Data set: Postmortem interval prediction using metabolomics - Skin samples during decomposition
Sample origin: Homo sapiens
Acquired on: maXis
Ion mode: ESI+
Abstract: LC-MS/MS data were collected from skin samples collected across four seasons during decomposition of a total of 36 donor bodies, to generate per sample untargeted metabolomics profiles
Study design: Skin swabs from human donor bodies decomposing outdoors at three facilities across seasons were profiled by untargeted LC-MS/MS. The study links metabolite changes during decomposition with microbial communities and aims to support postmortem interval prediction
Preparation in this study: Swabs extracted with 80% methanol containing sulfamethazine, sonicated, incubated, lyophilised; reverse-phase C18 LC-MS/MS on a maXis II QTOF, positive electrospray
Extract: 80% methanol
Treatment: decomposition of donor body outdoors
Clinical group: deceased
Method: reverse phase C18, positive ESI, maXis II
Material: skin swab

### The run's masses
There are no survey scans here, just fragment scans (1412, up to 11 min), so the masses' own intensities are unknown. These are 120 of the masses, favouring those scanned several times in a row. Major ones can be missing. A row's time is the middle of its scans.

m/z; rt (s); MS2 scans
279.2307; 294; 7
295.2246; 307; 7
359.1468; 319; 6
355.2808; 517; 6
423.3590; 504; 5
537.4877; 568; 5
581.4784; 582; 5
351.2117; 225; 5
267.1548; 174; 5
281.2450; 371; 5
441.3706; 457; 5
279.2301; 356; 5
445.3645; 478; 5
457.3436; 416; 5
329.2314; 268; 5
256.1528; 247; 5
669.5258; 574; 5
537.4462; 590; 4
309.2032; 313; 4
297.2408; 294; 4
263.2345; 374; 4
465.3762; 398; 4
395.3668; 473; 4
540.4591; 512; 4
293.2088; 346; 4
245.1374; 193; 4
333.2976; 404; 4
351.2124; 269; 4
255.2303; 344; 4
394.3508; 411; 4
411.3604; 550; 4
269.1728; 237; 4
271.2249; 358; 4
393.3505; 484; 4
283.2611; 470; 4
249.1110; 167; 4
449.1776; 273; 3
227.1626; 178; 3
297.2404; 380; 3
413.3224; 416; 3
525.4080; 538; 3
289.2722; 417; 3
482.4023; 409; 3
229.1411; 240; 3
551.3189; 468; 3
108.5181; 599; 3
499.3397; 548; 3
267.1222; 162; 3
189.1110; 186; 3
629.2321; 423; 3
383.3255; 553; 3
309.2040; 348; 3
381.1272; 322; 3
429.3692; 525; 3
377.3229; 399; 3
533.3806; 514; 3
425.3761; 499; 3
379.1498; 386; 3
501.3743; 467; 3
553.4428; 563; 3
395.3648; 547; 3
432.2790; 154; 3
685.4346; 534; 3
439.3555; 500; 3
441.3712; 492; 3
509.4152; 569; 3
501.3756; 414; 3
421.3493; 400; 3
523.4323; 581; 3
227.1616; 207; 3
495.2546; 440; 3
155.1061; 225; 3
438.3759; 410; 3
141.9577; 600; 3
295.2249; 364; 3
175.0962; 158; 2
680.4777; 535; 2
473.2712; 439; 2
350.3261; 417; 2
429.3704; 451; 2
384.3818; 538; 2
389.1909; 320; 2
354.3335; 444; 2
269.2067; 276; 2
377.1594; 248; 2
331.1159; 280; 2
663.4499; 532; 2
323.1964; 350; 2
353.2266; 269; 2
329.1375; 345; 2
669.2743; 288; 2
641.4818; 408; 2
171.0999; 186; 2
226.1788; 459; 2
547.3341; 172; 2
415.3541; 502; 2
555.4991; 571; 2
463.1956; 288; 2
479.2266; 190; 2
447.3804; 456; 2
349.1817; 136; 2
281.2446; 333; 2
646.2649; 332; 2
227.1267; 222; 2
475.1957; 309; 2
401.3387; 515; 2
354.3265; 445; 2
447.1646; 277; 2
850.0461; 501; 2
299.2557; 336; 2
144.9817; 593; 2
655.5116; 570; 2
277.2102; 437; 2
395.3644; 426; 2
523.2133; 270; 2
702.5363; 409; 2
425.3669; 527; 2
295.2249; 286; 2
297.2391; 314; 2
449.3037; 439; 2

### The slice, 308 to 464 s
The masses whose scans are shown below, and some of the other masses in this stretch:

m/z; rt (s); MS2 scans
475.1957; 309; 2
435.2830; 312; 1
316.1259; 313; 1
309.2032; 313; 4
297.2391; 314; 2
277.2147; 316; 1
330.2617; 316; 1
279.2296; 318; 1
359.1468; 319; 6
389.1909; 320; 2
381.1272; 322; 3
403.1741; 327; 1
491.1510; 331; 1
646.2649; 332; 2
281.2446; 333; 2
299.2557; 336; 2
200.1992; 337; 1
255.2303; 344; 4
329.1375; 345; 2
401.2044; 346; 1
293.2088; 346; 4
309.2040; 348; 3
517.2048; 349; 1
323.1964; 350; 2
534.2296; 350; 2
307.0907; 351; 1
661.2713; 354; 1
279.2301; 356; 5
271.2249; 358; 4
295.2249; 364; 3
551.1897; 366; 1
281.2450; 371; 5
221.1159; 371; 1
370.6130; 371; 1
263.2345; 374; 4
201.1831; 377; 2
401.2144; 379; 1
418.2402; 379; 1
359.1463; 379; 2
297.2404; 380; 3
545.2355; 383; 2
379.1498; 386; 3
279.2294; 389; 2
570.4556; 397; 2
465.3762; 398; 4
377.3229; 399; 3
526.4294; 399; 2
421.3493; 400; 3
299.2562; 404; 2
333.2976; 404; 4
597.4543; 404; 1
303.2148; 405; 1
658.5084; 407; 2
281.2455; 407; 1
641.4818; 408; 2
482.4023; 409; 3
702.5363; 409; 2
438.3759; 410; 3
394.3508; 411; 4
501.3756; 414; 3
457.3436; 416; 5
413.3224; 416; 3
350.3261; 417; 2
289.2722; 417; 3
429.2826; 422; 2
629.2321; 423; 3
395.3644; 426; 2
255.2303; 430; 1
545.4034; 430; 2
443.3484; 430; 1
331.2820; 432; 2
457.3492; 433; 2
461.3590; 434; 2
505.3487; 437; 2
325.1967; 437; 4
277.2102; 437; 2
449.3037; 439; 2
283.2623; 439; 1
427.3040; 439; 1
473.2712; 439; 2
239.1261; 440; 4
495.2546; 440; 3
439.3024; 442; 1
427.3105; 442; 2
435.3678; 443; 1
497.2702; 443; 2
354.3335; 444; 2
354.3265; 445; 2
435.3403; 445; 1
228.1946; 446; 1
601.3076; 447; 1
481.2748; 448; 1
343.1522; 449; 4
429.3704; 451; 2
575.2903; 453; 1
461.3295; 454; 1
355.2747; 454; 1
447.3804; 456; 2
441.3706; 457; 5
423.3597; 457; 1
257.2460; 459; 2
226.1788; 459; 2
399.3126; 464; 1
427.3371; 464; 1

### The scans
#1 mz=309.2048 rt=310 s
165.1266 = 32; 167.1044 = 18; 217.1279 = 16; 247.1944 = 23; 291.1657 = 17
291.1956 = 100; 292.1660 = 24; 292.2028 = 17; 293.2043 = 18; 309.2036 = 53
Tentative composition C18H29O4+.

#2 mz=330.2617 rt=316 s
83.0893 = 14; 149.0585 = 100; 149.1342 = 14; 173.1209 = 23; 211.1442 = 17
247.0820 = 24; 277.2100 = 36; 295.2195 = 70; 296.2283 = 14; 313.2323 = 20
Composition C18H36NO4+; not identified further. This scan alone may not settle the call. Much of the strong signal is not assigned to this ion.

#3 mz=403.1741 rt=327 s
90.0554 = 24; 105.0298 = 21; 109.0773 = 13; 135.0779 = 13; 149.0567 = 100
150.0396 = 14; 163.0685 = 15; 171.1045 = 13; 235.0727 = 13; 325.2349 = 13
Tentative composition C22H27O7+. This scan alone may not settle the call. Much of the strong signal is not assigned to this ion.

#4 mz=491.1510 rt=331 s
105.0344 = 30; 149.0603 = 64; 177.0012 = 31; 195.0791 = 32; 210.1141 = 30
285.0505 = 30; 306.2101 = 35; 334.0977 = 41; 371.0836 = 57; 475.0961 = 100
No confident match or formula.

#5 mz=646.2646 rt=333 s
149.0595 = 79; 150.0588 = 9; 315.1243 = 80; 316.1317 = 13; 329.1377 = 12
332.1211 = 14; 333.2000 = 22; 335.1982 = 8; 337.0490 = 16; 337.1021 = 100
Tentatively Diethylene glycol dibenzoate, O=C(OCCOCCOC(=O)c1ccccc1)c1ccccc1 (C18H18O5, [2M+NH4]+). This ion alone may not settle the call. Estimated probability 0.51.
Peaks:
  149.0595: C9H9O2+
  315.1243: C18H19O5+
  316.1317: C21H18NO2+
  329.1377: C19H21O5+
  335.1982: C23H27O2+

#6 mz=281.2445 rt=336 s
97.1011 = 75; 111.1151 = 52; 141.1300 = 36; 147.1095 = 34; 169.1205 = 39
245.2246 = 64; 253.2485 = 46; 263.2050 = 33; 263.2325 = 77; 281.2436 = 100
Precursor loses CO to 253.2485, 2 H2O to 245.2246. Small ions: 97.1011 C7H13+.

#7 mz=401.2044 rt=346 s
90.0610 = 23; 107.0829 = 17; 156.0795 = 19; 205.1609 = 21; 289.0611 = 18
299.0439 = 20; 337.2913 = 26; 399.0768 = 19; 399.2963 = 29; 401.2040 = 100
Not annotated.

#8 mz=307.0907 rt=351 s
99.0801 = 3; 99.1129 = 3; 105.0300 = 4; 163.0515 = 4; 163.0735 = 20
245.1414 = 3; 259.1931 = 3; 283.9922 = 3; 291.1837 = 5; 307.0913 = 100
Tentative composition C17H16NaO4+. This scan alone may not settle the call.

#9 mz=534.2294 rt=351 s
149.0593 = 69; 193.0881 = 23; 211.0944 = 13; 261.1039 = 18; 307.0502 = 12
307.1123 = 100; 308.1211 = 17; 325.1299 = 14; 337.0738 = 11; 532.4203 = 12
Composition C27H36NO10+; not identified further. This scan alone may not settle the call. Much of the strong signal is not assigned to this ion.

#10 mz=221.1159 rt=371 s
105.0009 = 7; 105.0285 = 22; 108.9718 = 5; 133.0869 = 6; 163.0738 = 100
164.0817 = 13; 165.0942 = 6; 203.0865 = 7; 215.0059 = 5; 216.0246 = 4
Composition C13H17O3+; not identified further. This scan alone may not settle the call. Estimated probability 0.97.
Peaks:
  163.0738: C10H11O2+ (C3H6O lost)

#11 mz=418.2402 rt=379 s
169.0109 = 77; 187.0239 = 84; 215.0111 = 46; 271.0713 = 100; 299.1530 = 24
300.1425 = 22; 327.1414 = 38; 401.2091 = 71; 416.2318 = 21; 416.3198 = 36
Composition C20H36NO8+; not identified further. This scan alone may not settle the call.

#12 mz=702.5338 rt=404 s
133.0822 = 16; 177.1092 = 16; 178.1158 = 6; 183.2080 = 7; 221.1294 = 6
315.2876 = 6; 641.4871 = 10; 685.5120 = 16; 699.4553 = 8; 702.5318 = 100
Tentative composition C35H76NO12+. This scan alone may not settle the call.

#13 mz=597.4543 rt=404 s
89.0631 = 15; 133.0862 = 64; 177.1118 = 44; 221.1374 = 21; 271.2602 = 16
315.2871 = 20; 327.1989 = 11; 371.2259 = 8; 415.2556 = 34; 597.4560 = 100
C31H65O10+; most likely C31H64O10 as [M+H]+. No structure assigned. Estimated probability 0.92. Likely class: Organooxygen compounds.
Candidates for C31H64O10 [M+H]+, with the chance of each:
  CCCCCCCCCCCCCOCCOCCOCCOCCOCCOCCOCCOCCOCCO (16%)
  CC(C)CCCCCCCCCCOCCOCCOCCOCCOCCOCCOCCOCCOCCO (5%)
  none of these (79%)
Peaks:
  133.0862: C6H13O3+
  177.1118: C8H17O4+
  221.1374: C10H21O5+
  315.2871: C19H39O3+
  371.2259: C16H35O9+
  415.2556: C18H39O10+
  597.4560: C31H65O10+ precursor

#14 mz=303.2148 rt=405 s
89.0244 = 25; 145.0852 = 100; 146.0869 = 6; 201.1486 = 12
C16H31O5+; most likely C16H30O5 as [M+H]+. No structure assigned. Estimated probability 0.99. Likely class: Fatty Acyls.
Candidates for C16H30O5 [M+H]+, with the chance of each:
  dibutyl 2-butoxybutanedioate, CCCCOC(=O)CC(OCCCC)C(=O)OCCCC (50%)
  bis(2-methylpropyl) 2-(2-methylpropoxy)butanedioate, CC(C)COC(=O)CC(OCC(C)C)C(=O)OCC(C)C (15%)
  none of these (35%)
Peaks:
  89.0244: C3H5O3+
  145.0852: C7H13O3+
  201.1486: C11H21O3+

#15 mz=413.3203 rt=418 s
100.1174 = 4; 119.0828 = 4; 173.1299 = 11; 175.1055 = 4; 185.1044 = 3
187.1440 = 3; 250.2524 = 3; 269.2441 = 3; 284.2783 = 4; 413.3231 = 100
Tentative composition C24H45O5+. This scan alone may not settle the call.

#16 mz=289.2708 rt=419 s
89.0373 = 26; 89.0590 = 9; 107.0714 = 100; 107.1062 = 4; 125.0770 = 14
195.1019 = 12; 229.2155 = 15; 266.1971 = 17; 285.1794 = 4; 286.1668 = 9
C17H37O3+; most likely C17H36O3 as [M+H]+. No structure assigned. This scan alone may not settle the call. Estimated probability 0.87.
Peaks:
  107.0714: C4H11O3+
  229.2155: C14H29O2+ (C3H8O lost)

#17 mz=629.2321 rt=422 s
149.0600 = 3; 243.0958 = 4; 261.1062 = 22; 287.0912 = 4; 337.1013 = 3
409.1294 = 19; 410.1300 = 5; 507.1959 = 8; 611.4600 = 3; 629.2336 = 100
Tentative composition C36H37O10+. This ion alone may not settle the call.

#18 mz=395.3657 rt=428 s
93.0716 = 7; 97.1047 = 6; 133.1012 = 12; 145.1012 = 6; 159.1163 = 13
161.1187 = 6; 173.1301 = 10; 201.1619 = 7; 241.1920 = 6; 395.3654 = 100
Tentative composition C29H47+. This scan alone may not settle the call.

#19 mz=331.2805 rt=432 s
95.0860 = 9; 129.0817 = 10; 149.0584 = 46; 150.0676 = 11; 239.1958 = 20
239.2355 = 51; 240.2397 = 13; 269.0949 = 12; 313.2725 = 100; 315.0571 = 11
Probably MG 16:0, C19H38O4, as [M+H]+. Estimated probability 0.76.
Peaks:
  95.0860: C7H11+
  239.2355: C16H31O+ (C3H8O3 lost)
  313.2725: C19H37O3+ (H2O lost)

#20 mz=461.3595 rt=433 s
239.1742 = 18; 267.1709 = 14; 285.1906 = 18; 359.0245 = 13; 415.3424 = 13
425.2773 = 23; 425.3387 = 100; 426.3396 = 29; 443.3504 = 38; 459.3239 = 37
Tentative composition C29H49O4+.

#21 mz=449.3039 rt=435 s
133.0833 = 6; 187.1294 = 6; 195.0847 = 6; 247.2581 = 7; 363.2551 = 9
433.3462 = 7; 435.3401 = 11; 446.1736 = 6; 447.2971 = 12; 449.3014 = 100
Tentative composition C28H42NaO3+. This ion alone may not settle the call.

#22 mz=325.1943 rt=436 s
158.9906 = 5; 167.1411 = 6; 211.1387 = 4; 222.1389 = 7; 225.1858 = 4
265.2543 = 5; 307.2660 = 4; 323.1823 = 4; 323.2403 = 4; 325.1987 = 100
Tentative composition C16H30NaO5+. This ion alone may not settle the call.

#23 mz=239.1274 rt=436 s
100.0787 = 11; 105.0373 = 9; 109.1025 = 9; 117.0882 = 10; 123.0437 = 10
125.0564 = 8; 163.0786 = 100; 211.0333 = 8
Composition C13H19O4+; not identified further. This scan alone may not settle the call. Much of the strong signal is not assigned to this ion.

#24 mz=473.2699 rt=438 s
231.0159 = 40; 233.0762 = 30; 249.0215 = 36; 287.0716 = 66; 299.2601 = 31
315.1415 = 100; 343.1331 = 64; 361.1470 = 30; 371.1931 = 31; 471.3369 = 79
Not annotated.

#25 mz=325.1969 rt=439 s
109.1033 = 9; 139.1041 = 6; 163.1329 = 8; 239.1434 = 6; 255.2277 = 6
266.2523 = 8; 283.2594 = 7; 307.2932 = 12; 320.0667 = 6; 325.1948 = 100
Tentative composition C16H30NaO5+. This ion alone may not settle the call.

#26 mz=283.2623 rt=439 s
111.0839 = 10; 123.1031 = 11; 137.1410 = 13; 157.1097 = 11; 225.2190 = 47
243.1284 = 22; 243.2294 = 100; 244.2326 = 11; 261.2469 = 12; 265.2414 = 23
Tentative composition C18H35O2+. Estimated probability 0.54.
Peaks:
  225.2190: C15H29O+ (C3H6O lost)
  243.2294: C15H31O2+ (C3H4 lost)

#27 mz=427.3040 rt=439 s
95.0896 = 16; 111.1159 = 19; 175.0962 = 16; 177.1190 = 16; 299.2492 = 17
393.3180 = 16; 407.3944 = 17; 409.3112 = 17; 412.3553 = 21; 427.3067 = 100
Precursor loses H2S to 393.3180. Small ions: 111.1159 C8H15+.

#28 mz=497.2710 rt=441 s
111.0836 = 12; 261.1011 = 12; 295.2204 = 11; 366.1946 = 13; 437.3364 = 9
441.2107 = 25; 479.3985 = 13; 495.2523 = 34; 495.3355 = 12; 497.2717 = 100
Precursor loses C4H8 to 441.2107.

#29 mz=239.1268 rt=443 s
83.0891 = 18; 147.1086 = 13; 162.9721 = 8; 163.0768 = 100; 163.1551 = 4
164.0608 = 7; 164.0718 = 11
C13H19O4+; most likely C13H18O4 as [M+H]+. No structure assigned. Estimated probability 0.89. Likely class: Benzene and substituted derivatives. This scan alone may not settle the call.
Peaks:
  163.0768: C10H11O2+ (C3H8O2 lost)

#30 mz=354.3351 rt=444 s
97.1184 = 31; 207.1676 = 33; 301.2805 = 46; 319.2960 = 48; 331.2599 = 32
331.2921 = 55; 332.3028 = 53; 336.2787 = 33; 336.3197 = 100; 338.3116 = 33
Tentative composition C22H44NO2+. Much of the strong signal is not assigned to this ion.

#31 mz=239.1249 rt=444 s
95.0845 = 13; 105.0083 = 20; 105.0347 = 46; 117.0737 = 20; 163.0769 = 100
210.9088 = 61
C13H19O4+; most likely C13H18O4 as [M+H]+. No structure assigned. Estimated probability 0.89. Likely class: Benzene and substituted derivatives. This scan alone may not settle the call.
Peaks:
  95.0845: C7H11+
  105.0347: C7H5O+
  163.0769: C10H11O2+ (C3H8O2 lost)

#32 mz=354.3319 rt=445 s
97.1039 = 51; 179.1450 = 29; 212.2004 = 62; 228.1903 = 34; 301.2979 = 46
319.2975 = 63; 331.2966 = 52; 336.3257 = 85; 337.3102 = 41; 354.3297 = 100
Ranked ion formulas (unconfirmed): C22H44NO2+, score 0.23. Precursor loses H2O + NH3 to 319.2975.

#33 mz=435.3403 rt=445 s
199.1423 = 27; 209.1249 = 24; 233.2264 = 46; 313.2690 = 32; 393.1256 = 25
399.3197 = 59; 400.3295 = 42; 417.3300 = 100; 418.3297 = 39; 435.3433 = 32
Ranked ion formulas (unconfirmed): C22H47N2O6+, score 0.34. Precursor loses H2O to 417.3300, 2 H2O to 399.3197.

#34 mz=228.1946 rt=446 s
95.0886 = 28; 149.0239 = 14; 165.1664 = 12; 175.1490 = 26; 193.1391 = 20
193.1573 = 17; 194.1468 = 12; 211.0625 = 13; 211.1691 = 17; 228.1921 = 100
Precursor loses NH3 to 211.1691, H2O + NH3 to 193.1573.

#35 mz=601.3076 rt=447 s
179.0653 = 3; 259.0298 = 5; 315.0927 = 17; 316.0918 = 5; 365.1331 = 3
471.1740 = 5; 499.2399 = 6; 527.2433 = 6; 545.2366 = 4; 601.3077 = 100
Composition C28H51NaO10P+; not identified further. This scan alone may not settle the call.

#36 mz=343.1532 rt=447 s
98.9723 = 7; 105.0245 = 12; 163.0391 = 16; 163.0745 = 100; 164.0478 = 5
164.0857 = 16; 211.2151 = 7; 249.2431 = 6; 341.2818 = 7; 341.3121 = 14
Tentative composition C20H23O5+. Estimated probability 0.68.
Candidates for C20H22O5 [M+H]+, with the chance of each:
  Di(propylene glycol) dibenzoate, CC(COCC(C)OC(=O)c1ccccc1)OC(=O)c1ccccc1 (31%)
  none of these (69%)
Peaks:
  163.0391: C9H7O3+
  163.0745: C10H11O2+

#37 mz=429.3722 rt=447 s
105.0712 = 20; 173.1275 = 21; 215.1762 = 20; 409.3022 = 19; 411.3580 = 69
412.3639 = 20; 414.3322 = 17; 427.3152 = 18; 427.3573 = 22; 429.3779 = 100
Tentative composition C29H49O2+. Much of the strong signal is not assigned to this ion.

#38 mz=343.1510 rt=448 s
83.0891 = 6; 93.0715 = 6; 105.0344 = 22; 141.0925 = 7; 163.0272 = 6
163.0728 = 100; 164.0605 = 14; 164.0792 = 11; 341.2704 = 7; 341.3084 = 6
Composition C20H23O5+; not identified further. This scan alone may not settle the call. Much of the strong signal is not assigned to this ion.

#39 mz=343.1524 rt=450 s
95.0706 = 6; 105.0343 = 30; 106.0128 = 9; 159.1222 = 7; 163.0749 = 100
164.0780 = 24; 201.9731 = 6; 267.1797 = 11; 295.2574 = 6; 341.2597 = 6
Tentatively Di(propylene glycol) dibenzoate, CC(COCC(C)OC(=O)c1ccccc1)OC(=O)c1ccccc1 (C20H22O5, [M+H]+). This scan alone may not settle the call. Estimated probability 0.65.
Candidates for C20H22O5 [M+H]+, with the chance of each:
  Di(propylene glycol) dibenzoate, CC(COCC(C)OC(=O)c1ccccc1)OC(=O)c1ccccc1 (65%)
  3-(3-benzoyloxypropoxy)propyl benzoate, O=C(OCCCOCCCOC(=O)c1ccccc1)c1ccccc1 (8%)
  2-(2-benzoyloxypropoxy)propyl benzoate, CC(COC(=O)c1ccccc1)OCC(C)OC(=O)c1ccccc1 (7%)
  3-(2-benzoyloxypropoxy)propyl benzoate, CC(COCCCOC(=O)c1ccccc1)OC(=O)c1ccccc1 (3%)
  none of these (17%)
Peaks:
  105.0343: C7H5O+
  163.0749: C10H11O2+

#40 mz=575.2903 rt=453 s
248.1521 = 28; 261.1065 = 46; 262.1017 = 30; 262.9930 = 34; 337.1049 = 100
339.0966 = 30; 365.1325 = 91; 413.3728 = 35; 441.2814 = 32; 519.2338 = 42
Precursor loses C4H8 to 519.2338.

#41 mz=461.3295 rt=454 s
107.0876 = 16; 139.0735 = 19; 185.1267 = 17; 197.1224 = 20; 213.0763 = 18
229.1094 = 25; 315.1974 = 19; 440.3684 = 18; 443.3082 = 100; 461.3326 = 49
Tentative composition C28H45O5+. This scan alone may not settle the call. Much of the strong signal is not assigned to this ion.

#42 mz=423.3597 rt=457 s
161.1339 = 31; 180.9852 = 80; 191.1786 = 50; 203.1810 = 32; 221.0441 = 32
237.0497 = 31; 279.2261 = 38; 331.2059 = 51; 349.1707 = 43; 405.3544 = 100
Tentative composition C30H47O+. This ion alone may not settle the call. Much of the strong signal is not assigned to this ion.

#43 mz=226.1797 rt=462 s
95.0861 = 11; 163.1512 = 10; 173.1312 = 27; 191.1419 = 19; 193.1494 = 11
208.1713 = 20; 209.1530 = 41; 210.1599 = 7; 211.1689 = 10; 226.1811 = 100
Composition C13H24NO2+; not identified further. Estimated probability 0.91.
Peaks:
  95.0861: C7H11+
  173.1312: C13H17+ (2 H2O + NH3 lost)
  191.1419: C13H19O+ (H2O + NH3 lost)
  208.1713: C13H22NO+ (H2O lost)
  209.1530: C13H21O2+ (NH3 lost)
  226.1811: C13H24NO2+ precursor

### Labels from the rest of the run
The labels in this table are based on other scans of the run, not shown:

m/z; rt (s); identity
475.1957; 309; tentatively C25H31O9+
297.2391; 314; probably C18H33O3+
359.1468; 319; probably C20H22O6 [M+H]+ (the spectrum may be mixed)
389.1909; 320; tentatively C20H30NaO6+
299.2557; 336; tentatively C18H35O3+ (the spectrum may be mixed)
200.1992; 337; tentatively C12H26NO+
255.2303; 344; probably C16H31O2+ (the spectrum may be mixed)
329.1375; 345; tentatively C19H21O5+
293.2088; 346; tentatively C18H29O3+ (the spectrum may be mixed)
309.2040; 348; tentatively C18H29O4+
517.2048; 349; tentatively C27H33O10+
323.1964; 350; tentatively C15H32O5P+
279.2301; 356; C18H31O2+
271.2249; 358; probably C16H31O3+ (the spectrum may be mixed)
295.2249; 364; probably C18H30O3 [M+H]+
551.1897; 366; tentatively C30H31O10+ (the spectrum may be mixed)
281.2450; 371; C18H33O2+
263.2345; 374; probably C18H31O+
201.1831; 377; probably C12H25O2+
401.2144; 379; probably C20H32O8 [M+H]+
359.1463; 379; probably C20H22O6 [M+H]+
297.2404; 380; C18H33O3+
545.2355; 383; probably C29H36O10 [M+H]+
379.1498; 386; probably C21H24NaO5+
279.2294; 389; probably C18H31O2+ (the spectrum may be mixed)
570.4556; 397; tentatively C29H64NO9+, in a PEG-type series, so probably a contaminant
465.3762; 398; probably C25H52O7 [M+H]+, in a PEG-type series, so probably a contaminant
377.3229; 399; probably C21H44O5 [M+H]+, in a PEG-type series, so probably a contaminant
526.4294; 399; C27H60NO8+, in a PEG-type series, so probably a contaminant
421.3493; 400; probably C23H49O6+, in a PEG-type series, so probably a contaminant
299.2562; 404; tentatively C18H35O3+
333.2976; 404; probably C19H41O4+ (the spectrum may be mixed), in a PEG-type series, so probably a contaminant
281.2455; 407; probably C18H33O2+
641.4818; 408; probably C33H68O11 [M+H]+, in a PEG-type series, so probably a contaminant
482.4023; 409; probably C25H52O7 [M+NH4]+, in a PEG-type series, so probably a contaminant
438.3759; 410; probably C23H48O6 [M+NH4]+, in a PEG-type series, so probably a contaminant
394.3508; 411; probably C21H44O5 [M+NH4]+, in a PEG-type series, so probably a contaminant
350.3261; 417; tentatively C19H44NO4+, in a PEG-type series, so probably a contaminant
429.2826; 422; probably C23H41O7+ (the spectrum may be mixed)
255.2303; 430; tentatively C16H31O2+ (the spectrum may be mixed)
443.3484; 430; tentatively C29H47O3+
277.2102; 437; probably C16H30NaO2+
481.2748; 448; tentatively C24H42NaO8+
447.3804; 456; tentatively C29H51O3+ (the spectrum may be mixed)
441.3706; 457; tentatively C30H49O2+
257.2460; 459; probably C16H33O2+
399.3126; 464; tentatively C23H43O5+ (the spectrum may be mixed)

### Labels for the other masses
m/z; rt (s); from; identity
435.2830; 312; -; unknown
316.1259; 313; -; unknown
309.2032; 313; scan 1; tentatively C18H29O4+
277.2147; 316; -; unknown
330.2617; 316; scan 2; probably C18H36NO4+ (the spectrum may be mixed)
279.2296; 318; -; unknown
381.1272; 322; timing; probably [M+Na]+ of the molecule that gives 359.1468 (C20H22O6)
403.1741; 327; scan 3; tentatively C22H27O7+ (the spectrum may be mixed)
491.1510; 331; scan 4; unknown
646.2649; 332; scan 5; tentatively Diethylene glycol dibenzoate, C18H18O5 [2M+NH4]+, usually a lab contaminant
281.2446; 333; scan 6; unknown
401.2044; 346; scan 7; unknown
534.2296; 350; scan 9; probably C27H36NO10+ (the spectrum may be mixed)
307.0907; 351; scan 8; tentatively C17H16NaO4+
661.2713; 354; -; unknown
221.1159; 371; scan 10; probably C13H17O3+
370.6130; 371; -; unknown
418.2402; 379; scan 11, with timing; probably [M+NH4]+ of the molecule that gives 401.2144 (C20H32O8)
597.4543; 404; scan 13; probably C31H64O10 [M+H]+, in a PEG-type series, so probably a contaminant
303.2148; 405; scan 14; probably C16H30O5 [M+H]+
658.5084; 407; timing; probably [M+NH4]+ of the molecule that gives 641.4818 (C33H68O11), in a PEG-type series, so probably a contaminant
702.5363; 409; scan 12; tentatively C35H76NO12+, in a PEG-type series, so probably a contaminant
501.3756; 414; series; probably a PEG-type polymer or detergent, in a series 44.026 Da apart in neutral mass
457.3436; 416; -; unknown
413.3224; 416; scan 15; tentatively C24H45O5+, in a PEG-type series, so probably a contaminant
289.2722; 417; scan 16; probably C17H36O3 [M+H]+, in a PEG-type series, so probably a contaminant
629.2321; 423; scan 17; tentatively C36H37O10+
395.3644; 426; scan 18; tentatively C29H47+
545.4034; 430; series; probably a PEG-type polymer or detergent, in a series 44.026 Da apart in neutral mass
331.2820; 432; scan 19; likely MG 16:0, C19H38O4 [M+H]+
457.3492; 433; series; probably a PEG-type polymer or detergent, in a series 44.026 Da apart in neutral mass
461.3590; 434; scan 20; tentatively C29H49O4+
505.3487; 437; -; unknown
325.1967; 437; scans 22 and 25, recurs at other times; tentatively C16H30NaO5+ (perhaps background, or a peak's tail)
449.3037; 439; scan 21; tentatively C28H42NaO3+
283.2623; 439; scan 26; tentatively C18H35O2+
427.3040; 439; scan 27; unknown
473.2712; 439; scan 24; unknown
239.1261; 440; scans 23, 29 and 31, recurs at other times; probably C13H18O4 [M+H]+ (perhaps background, or a peak's tail)
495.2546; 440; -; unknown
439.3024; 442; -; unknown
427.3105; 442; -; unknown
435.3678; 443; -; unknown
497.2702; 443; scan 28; unknown
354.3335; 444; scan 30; tentatively C22H44NO2+ (the spectrum may be mixed)
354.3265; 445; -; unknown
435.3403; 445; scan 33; unknown
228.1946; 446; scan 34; unknown
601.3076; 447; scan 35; probably C28H51NaO10P+
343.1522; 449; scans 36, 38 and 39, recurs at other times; tentatively Di(propylene glycol) dibenzoate, C20H22O5 [M+H]+, usually a lab contaminant (perhaps background, or a peak's tail)
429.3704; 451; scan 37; tentatively C29H49O2+ (the spectrum may be mixed)
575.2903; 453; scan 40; unknown
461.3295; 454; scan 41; tentatively C28H45O5+ (the spectrum may be mixed)
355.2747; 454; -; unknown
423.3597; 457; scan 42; tentatively C30H47O+ (the spectrum may be mixed)
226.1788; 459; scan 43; C13H24NO2+
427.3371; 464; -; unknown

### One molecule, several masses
- At 319 s, 2 masses probably come from one molecule, C20H22O6: 359.1468 [M+H]+ and 381.1272 [M+Na]+.
- At 379 s, 2 masses probably come from one molecule, C20H32O8: 401.2144 [M+H]+ and 418.2402 [M+NH4]+.
- At 408 s, 2 masses probably come from one molecule, C33H68O11, in a PEG-type series, so probably a contaminant: 641.4818 [M+H]+ and 658.5084 [M+NH4]+.